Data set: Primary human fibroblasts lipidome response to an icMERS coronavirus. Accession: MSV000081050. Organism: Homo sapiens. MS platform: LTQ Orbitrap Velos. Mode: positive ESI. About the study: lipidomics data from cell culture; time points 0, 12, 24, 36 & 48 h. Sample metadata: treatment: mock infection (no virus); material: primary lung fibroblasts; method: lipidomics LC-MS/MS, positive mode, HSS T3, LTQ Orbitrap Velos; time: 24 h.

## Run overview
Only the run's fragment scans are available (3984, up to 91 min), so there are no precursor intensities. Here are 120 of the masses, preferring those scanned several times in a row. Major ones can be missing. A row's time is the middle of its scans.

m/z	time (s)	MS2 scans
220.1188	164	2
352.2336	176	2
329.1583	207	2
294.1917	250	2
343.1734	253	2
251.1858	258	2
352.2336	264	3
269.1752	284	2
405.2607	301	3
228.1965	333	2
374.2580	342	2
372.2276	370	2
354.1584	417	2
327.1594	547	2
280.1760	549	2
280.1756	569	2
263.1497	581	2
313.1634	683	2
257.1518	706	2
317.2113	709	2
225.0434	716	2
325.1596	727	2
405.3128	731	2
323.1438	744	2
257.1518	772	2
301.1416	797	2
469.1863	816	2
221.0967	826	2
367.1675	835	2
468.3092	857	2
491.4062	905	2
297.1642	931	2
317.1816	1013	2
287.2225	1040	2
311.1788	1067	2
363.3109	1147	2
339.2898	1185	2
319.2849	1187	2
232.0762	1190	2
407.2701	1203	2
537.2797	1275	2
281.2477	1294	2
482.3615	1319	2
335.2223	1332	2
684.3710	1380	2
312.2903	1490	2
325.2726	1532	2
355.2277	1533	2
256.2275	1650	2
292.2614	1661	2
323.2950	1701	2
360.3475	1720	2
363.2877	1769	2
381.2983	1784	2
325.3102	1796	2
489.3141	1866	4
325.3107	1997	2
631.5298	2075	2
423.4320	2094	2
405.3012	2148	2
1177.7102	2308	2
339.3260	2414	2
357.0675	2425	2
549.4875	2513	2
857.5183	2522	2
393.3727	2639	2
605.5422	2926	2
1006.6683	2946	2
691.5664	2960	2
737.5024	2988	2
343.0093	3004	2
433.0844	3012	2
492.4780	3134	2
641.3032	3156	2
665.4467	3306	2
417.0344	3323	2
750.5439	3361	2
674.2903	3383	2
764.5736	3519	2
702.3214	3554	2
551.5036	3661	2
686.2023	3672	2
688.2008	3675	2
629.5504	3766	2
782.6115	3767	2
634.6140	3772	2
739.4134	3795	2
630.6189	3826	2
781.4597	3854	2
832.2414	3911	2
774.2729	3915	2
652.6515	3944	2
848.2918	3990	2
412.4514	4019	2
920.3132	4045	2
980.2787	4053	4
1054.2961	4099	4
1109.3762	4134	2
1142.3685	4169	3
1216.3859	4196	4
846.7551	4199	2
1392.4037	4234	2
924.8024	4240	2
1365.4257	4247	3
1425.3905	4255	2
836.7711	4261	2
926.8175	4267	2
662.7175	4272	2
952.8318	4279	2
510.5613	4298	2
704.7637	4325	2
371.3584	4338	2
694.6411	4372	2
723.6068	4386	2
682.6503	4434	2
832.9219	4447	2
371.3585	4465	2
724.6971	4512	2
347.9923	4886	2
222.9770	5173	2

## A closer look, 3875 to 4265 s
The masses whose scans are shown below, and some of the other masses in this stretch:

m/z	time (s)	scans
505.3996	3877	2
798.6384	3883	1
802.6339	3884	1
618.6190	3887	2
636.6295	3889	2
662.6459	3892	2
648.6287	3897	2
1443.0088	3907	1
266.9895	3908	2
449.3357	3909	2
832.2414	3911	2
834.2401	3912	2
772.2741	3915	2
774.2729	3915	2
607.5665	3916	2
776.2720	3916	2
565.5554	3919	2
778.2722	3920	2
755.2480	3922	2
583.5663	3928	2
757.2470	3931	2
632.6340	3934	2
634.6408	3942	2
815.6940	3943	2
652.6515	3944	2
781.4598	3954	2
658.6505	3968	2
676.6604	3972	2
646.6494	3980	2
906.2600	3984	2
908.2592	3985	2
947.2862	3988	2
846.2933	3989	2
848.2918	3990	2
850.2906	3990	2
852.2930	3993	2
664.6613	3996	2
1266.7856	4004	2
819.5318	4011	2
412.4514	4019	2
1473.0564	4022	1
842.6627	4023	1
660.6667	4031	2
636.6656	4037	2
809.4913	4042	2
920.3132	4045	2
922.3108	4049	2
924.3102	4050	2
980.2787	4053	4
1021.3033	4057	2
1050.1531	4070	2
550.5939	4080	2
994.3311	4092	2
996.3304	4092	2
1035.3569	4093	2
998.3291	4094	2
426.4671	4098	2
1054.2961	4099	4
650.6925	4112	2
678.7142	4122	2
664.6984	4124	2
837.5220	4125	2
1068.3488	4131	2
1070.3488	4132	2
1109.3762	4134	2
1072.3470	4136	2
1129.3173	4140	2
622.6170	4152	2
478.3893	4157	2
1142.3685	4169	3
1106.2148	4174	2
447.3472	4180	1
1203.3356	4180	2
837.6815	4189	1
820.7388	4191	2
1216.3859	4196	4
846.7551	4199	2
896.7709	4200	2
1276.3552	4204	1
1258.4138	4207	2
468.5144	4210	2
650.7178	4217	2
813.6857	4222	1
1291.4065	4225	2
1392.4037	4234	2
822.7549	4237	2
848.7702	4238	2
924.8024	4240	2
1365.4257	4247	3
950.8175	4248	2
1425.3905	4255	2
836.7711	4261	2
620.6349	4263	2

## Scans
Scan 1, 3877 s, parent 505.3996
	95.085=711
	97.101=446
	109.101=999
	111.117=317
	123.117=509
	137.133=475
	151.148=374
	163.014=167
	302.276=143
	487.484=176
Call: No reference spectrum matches. Tentative formulas, best first: C30H53N2O4+, score 0.70. The first would be C30H52N2O4 as [M+H]+. If C30H53N2O4+: assigned product ions: 151.148 C11H19+, 137.133 C10H17+, 123.117 C9H15+, 111.117 C8H15+, 109.101 C8H13+, 97.101 C7H13+, 95.085 C7H11+.

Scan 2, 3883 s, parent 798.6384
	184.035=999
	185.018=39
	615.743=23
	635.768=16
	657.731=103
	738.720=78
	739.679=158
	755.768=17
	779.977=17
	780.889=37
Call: Tentative composition C46H89NO7P+.

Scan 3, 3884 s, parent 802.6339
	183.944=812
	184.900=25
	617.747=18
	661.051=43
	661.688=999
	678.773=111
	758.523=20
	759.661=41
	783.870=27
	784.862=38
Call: Tentative composition C45H89NO8P+. Much of the strong signal is not assigned to this ion.

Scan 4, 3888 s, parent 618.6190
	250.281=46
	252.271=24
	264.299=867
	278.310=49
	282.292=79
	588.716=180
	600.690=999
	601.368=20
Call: Ion formula C41H80NO2+; adduct and structure open. A better scan would help confirm this. Much of the strong signal is not assigned to this ion.

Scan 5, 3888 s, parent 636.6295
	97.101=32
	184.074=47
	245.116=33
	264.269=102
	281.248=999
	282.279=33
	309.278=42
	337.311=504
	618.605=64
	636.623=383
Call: Likely the lipid Cer 41:1;O2 (C41H81NO3, [M+H]+).
Peak assignments: 636.623 = precursor | 337.311 = C22H41O2+ | 309.278 = C20H37O2+ | 281.248 = C18H33O2+ | 264.269 = C18H34N+

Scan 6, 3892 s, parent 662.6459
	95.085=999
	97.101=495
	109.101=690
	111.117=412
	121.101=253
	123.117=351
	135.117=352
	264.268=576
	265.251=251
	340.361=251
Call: Likely the lipid Cer 43:2;O2 (C43H83NO3, [M+H]+).
Peak assignments: 264.268 = C18H34N+ | 135.117 = C10H15+ | 123.117 = C9H15+ | 121.101 = C9H13+ | 111.117 = C8H15+ | 109.101 = C8H13+ | 97.101 = C7H13+ | 95.085 = C7H11+

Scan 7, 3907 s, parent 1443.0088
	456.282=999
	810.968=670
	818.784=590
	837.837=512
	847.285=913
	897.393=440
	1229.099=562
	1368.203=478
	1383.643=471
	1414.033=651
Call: Tentative composition C79H146NO17P2+. Much of the strong signal is not assigned to this ion.

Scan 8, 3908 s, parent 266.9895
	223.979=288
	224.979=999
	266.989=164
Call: Likely inorganic or metal-containing ion.

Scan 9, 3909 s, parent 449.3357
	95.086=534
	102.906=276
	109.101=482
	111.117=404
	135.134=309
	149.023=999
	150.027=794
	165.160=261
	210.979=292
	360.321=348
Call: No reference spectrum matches. No confident formula. Low-mass fragments fit 111.117 C8H15+, 109.101 C8H13+, 95.086 C7H11+.

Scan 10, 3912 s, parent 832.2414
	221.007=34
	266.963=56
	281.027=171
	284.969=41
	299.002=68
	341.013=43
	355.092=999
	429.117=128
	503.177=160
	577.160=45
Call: Likely siloxane background ion. A better scan would help confirm this.

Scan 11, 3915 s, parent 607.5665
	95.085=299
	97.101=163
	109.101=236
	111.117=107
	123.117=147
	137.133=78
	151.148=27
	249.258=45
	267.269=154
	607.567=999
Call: Ion formula C39H75O4+; adduct and structure open.
Peak assignments: 607.567 = precursor | 267.269 = C18H35O+ | 249.258 = C18H33+ | 151.148 = C11H19+ | 137.133 = C10H17+ | 123.117 = C9H15+ | 111.117 = C8H15+ | 109.101 = C8H13+ | 97.101 = C7H13+ | 95.085 = C7H11+

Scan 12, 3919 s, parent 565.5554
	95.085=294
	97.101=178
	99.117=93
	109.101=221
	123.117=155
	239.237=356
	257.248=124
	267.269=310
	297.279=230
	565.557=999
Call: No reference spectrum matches. Tentative formulas, best first: C37H73O3+, score 0.84. The first would be C37H72O3 as [M+H]+. If C37H73O3+: assigned ions: 297.279 C19H37O2+, 267.269 C18H35O+, 257.248 C16H33O2+, 239.237 C16H31O+, 123.117 C9H15+, 109.101 C8H13+, 99.117 C7H15+, 97.101 C7H13+, 95.085 C7H11+.

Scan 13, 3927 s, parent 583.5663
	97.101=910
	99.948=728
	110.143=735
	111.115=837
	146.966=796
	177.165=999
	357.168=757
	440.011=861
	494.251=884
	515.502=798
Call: Tentative composition C37H75O4+.

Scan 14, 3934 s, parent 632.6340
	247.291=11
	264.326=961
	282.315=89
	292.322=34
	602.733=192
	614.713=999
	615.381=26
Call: Tentative composition C42H82NO2+. A better scan would help confirm this. Much of the strong signal is not assigned to this ion.

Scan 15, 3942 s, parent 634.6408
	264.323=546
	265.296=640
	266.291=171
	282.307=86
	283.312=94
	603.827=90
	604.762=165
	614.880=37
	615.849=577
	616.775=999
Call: Tentative composition C42H82NO2+. What was isolated is the M+2 isotope of that ion.

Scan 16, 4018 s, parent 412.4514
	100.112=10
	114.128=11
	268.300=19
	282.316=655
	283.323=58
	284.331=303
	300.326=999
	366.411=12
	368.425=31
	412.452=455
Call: C27H58NO+; most likely C27H58NO as [M]+. No structure assigned. Likely class: Organonitrogen compounds.
Peak assignments: 412.452 = precursor | 300.326 = C19H42NO+ | 284.331 = C19H42N+ | 282.316 = C19H40N+

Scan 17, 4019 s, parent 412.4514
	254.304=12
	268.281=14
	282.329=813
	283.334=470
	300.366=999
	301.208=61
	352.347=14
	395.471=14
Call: Ion formula C27H58NO+; adduct and structure open. A better scan would help confirm this.

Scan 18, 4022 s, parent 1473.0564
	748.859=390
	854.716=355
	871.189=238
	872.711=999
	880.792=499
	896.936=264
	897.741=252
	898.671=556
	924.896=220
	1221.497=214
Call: Tentative composition C81H152NO17P2+. A better scan would help confirm this. Much of the strong signal is not assigned to this ion.

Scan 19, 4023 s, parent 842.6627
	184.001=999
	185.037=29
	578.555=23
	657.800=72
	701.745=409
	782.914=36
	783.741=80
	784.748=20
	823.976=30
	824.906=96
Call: C48H93NO8P+; most likely C48H92NO8P as [M+H]+. No structure assigned. Likely class: Glycerophospholipids.
Peak assignments: 184.001 = C3H7NO6P+

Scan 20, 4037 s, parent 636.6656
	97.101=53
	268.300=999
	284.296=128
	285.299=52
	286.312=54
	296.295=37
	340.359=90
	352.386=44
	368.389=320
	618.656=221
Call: C42H86NO2+; most likely C42H85NO2 as [M+H]+. No structure assigned.
Chance of each structure for C42H85NO2 [M+H]+: N-[(2S,3R)-3-hydroxyoctadecan-2-yl]tetracosanamide, CCCCCCCCCCCCCCCCCCCCCCCC(=O)NC(C)C(O)CCCCCCCCCCCCCCC 12% | CCCCCCCCCCCCCCCCCCCCCCCC(=O)NCCC(O)CCCCCCCCCCCCCCC (in silico) 5% | N-(1-hydroxyoctadecan-2-yl)tetracosanamide, CCCCCCCCCCCCCCCCCCCCCCCC(=O)NC(CO)CCCCCCCCCCCCCCCC 3% | something else 80%
Peak assignments: 618.656 = C42H84NO+ (H2O lost) | 368.389 = C24H50NO+ | 340.359 = C22H46NO+ | 286.312 = C18H40NO+ | 284.296 = C18H38NO+ | 268.300 = C18H38N+ | 97.101 = C7H13+

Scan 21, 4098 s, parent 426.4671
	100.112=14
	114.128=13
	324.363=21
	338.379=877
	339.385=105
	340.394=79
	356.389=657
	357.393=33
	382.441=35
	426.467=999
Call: Ion formula C28H60NO+; adduct and structure open. Likely class: Organonitrogen compounds.
Peak assignments: 426.467 = precursor | 356.389 = C23H50NO+ (C5H10 lost) | 340.394 = C23H50N+ (C5H10O lost) | 338.379 = C23H48N+ (C5H12O lost)

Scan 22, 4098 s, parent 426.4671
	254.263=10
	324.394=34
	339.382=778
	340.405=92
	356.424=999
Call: Ion formula C28H60NO+; adduct and structure open. A better scan would help confirm this.

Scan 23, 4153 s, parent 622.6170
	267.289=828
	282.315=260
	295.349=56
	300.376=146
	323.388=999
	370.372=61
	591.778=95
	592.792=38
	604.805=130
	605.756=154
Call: Tentative composition C40H80NO3+. A better scan would help confirm this. Much of the strong signal is not assigned to this ion.

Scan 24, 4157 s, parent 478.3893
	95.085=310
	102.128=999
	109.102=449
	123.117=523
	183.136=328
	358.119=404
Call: Ion formula C29H52NO4+; adduct and structure open.
Chance of each structure: C=C(CC=C(C)CCC=C(C)C)CCC(C)(C)C=CCCC(C)=CCOC(CO)C(=O)OC as [M+NH4]+ 8% | COC(=O)CCC1(C)C(C(=O)OC)=CCC2C1CCC1(C)C(C(C)CCCC(C)C)CCC21 as [M+NH4]+ 4% | CCCOC1(C(=O)O)CC2(C)C(CCC3C2CCC2(C)C(NCCCC(C)C)CCC32)CC1O as [M+H]+ 4% | CC(=O)OC1CCC2CCC3C4CCC(C(C)CCCC(C)C)C4(C)CCC3C2(C(=O)O)C1 as [M+NH4]+ 3% | something else 81%
Peak assignments: 123.117 = C9H15+ | 109.102 = C8H13+ | 102.128 = C6H16N+ | 95.085 = C7H11+

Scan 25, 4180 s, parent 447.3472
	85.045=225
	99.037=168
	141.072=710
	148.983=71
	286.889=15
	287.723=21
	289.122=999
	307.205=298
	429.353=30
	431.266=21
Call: Tentative composition C28H47O4+. A better scan would help confirm this. Much of the strong signal is not assigned to this ion.

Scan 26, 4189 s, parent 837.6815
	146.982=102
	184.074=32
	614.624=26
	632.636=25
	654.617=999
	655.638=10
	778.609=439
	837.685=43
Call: Likely the lipid SM 42:1;O2 (C47H95N2O6P, [M+Na]+).
Peak assignments: 837.685 = precursor | 778.609 = C44H86NNaO6P+ (C3H9N lost) | 146.982 = C2H5NaO4P+

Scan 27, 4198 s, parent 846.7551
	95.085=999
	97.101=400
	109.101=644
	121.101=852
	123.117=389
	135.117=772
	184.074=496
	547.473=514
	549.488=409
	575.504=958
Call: Level 3: TG 50:3 | C53H96O6 | [M+NH4]+.
Peak assignments: 575.504 = C37H67O4+ | 549.488 = C35H65O4+ | 547.473 = C35H63O4+ | 135.117 = C10H15+ | 123.117 = C9H15+ | 121.101 = C9H13+ | 109.101 = C8H13+ | 97.101 = C7H13+ | 95.085 = C7H11+

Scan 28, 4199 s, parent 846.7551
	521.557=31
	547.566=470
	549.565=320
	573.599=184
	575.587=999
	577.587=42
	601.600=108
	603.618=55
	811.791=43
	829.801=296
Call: Tentative composition C53H100NO6+. A better scan would help confirm this.

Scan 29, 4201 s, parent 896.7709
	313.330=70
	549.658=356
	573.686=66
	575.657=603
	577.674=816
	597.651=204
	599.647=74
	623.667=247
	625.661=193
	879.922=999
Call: Tentative composition C57H102NO6+.

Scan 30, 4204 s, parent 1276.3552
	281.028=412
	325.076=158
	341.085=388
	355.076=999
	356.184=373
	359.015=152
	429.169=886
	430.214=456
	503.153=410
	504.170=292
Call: Likely siloxane background ion. A better scan would help confirm this.

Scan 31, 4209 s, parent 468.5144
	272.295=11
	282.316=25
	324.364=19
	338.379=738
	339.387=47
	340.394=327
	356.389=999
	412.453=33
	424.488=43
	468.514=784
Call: C31H66NO+; most likely C31H66NO as [M]+. No structure assigned.
Peak assignments: 468.514 = precursor | 424.488 = C29H62N+ (C2H4O lost) | 356.389 = C23H50NO+ | 340.394 = C23H50N+ | 338.379 = C23H48N+

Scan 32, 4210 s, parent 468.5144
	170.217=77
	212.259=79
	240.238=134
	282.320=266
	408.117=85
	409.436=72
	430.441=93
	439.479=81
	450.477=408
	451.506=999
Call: Ion formula C31H66NO+; adduct and structure open. A better scan would help confirm this. Much of the strong signal is not assigned to this ion.

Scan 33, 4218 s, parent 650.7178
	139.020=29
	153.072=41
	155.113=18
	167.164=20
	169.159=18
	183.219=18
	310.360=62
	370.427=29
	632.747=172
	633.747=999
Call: Likely inorganic or metal-containing ion. A better scan would help confirm this.

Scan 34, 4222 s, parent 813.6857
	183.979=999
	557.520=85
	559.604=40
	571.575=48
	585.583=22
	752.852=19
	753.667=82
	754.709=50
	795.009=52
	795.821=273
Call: Tentative composition C47H94N2O6P+. Likely class: Sphingolipids.
Peak assignments: 753.667 = C45H90N2O4P+ (C2H4O2 lost)

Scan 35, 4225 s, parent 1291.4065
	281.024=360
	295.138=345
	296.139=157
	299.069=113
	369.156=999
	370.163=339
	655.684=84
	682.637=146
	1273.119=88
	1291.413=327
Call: Likely siloxane background ion. A better scan would help confirm this.

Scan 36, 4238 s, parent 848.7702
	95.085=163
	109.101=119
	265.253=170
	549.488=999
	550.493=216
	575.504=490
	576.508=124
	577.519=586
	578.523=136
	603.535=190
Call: triacylglycerol; TG 50:2; C53H98O6; [M+NH4]+.
Peak assignments: 603.535 = C39H71O4+ | 577.519 = C37H69O4+ | 575.504 = C37H67O4+ | 549.488 = C35H65O4+ | 265.253 = C18H33O+ | 109.101 = C8H13+ | 95.085 = C7H11+

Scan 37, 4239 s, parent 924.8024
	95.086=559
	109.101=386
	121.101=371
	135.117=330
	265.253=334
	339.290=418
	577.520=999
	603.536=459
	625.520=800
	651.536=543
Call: [M+NH4]+ of TG 56:6, C59H102O6 (rule-based lipid annotation).
Peak assignments: 651.536 = C43H71O4+ | 625.520 = C41H69O4+ | 603.536 = C39H71O4+ | 577.520 = C37H69O4+ | 339.290 = C21H39O3+ | 265.253 = C18H33O+ | 135.117 = C10H15+ | 121.101 = C9H13+ | 109.101 = C8H13+ | 95.086 = C7H11+

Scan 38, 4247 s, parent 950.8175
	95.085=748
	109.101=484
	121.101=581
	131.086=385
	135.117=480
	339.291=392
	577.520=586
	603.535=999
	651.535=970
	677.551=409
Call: Lipid: TG 58:7 (C61H104O6, [M+NH4]+).
Peak assignments: 677.551 = C45H73O4+ | 651.535 = C43H71O4+ | 603.535 = C39H71O4+ | 577.520 = C37H69O4+ | 339.291 = C21H39O3+ | 135.117 = C10H15+ | 131.086 = C10H11+ | 121.101 = C9H13+ | 109.101 = C8H13+ | 95.085 = C7H11+

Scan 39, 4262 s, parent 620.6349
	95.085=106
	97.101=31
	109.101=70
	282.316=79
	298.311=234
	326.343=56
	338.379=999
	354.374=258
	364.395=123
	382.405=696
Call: Ion formula C41H82NO2+; adduct and structure open.
Peak assignments: 382.405 = C25H52NO+ | 364.395 = C25H50N+ | 354.374 = C23H48NO+ | 338.379 = C23H48N+ | 326.343 = C21H44NO+ | 298.311 = C19H40NO+ | 282.316 = C19H40N+ | 109.101 = C8H13+ | 95.085 = C7H11+

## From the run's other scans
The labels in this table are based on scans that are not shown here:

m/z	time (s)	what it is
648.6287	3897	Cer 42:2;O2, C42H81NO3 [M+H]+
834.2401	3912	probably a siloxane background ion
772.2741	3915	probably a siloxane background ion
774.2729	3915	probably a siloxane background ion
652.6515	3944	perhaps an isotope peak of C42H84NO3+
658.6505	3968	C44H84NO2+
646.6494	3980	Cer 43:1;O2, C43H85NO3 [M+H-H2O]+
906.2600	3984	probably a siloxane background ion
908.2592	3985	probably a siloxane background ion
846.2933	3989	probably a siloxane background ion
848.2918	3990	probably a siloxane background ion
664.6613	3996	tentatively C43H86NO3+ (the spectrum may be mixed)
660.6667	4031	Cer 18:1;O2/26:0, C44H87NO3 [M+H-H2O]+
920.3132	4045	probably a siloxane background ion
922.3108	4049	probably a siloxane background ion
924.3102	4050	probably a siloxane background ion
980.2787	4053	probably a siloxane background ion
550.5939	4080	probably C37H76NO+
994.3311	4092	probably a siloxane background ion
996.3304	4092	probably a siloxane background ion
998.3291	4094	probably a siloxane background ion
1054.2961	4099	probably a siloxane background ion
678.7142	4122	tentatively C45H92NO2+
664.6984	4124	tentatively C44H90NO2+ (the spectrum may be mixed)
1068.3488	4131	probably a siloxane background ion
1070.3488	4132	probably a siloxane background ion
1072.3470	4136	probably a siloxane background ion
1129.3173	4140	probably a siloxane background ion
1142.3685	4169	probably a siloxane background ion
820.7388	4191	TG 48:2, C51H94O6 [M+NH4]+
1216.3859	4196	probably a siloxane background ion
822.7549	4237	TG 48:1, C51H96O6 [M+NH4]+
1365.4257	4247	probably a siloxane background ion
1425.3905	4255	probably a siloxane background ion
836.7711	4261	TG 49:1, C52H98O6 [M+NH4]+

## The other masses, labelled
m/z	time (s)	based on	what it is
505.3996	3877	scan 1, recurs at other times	unknown (perhaps background, or a peak's tail)
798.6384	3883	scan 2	tentatively C46H89NO7P+
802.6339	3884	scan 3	tentatively C45H89NO8P+ (the spectrum may be mixed)
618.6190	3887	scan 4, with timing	probably [M+H-H2O]+ of the molecule that gives 636.6295 (likely Cer 41:1;O2)
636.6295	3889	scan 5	likely Cer 41:1;O2, C41H81NO3 [M+H]+
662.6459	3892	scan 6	likely Cer 43:2;O2, C43H83NO3 [M+H]+
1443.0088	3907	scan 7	tentatively C79H146NO17P2+ (the spectrum may be mixed)
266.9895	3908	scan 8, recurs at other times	probably an inorganic or metal-containing ion (perhaps background, or a peak's tail)
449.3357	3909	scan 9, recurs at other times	unknown (perhaps background, or a peak's tail)
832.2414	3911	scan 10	probably a siloxane background ion
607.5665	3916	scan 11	C39H75O4+
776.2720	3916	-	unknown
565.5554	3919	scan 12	unknown
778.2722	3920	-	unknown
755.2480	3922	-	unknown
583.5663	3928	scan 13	tentatively C37H75O4+
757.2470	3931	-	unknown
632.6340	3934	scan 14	tentatively C42H82NO2+ (the spectrum may be mixed)
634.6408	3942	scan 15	perhaps an isotope peak of C42H82NO2+
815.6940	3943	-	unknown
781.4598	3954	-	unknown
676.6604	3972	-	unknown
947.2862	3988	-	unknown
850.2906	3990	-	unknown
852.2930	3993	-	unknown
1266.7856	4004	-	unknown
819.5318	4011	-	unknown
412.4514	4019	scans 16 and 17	probably C27H58NO [M]+
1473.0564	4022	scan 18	tentatively C81H152NO17P2+ (the spectrum may be mixed)
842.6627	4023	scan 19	probably C48H92NO8P [M+H]+
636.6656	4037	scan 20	probably C42H85NO2 [M+H]+
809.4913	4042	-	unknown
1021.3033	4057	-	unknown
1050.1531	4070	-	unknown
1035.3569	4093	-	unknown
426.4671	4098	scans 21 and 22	C28H60NO+
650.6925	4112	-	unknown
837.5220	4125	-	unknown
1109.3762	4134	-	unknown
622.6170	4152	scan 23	tentatively C40H80NO3+ (the spectrum may be mixed)
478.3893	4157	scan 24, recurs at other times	C29H52NO4+ (perhaps background, or a peak's tail)
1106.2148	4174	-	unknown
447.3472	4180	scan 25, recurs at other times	tentatively C28H47O4+ (the spectrum may be mixed) (perhaps background, or a peak's tail)
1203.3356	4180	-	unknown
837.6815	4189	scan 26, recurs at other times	likely SM 42:1;O2, C47H95N2O6P [M+Na]+ (perhaps background, or a peak's tail)
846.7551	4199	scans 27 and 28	TG 50:3, C53H96O6 [M+NH4]+
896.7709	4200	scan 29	tentatively C57H102NO6+
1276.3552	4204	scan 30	probably a siloxane background ion
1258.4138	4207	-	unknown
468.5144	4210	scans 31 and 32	probably C31H66NO [M]+
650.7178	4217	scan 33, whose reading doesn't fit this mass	unknown
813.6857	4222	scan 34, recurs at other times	tentatively C47H94N2O6P+ (perhaps background, or a peak's tail)
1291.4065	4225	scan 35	probably a siloxane background ion
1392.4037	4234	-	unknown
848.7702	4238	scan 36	TG 50:2, C53H98O6 [M+NH4]+
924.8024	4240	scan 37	TG 56:6, C59H102O6 [M+NH4]+
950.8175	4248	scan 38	TG 58:7, C61H104O6 [M+NH4]+
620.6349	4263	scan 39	C41H82NO2+

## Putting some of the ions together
- At 3889 s, 2 masses probably come from one molecule, likely Cer 41:1;O2 (C41H81NO3): 636.6295 [M+H]+ and 618.6190 [M+H-H2O]+.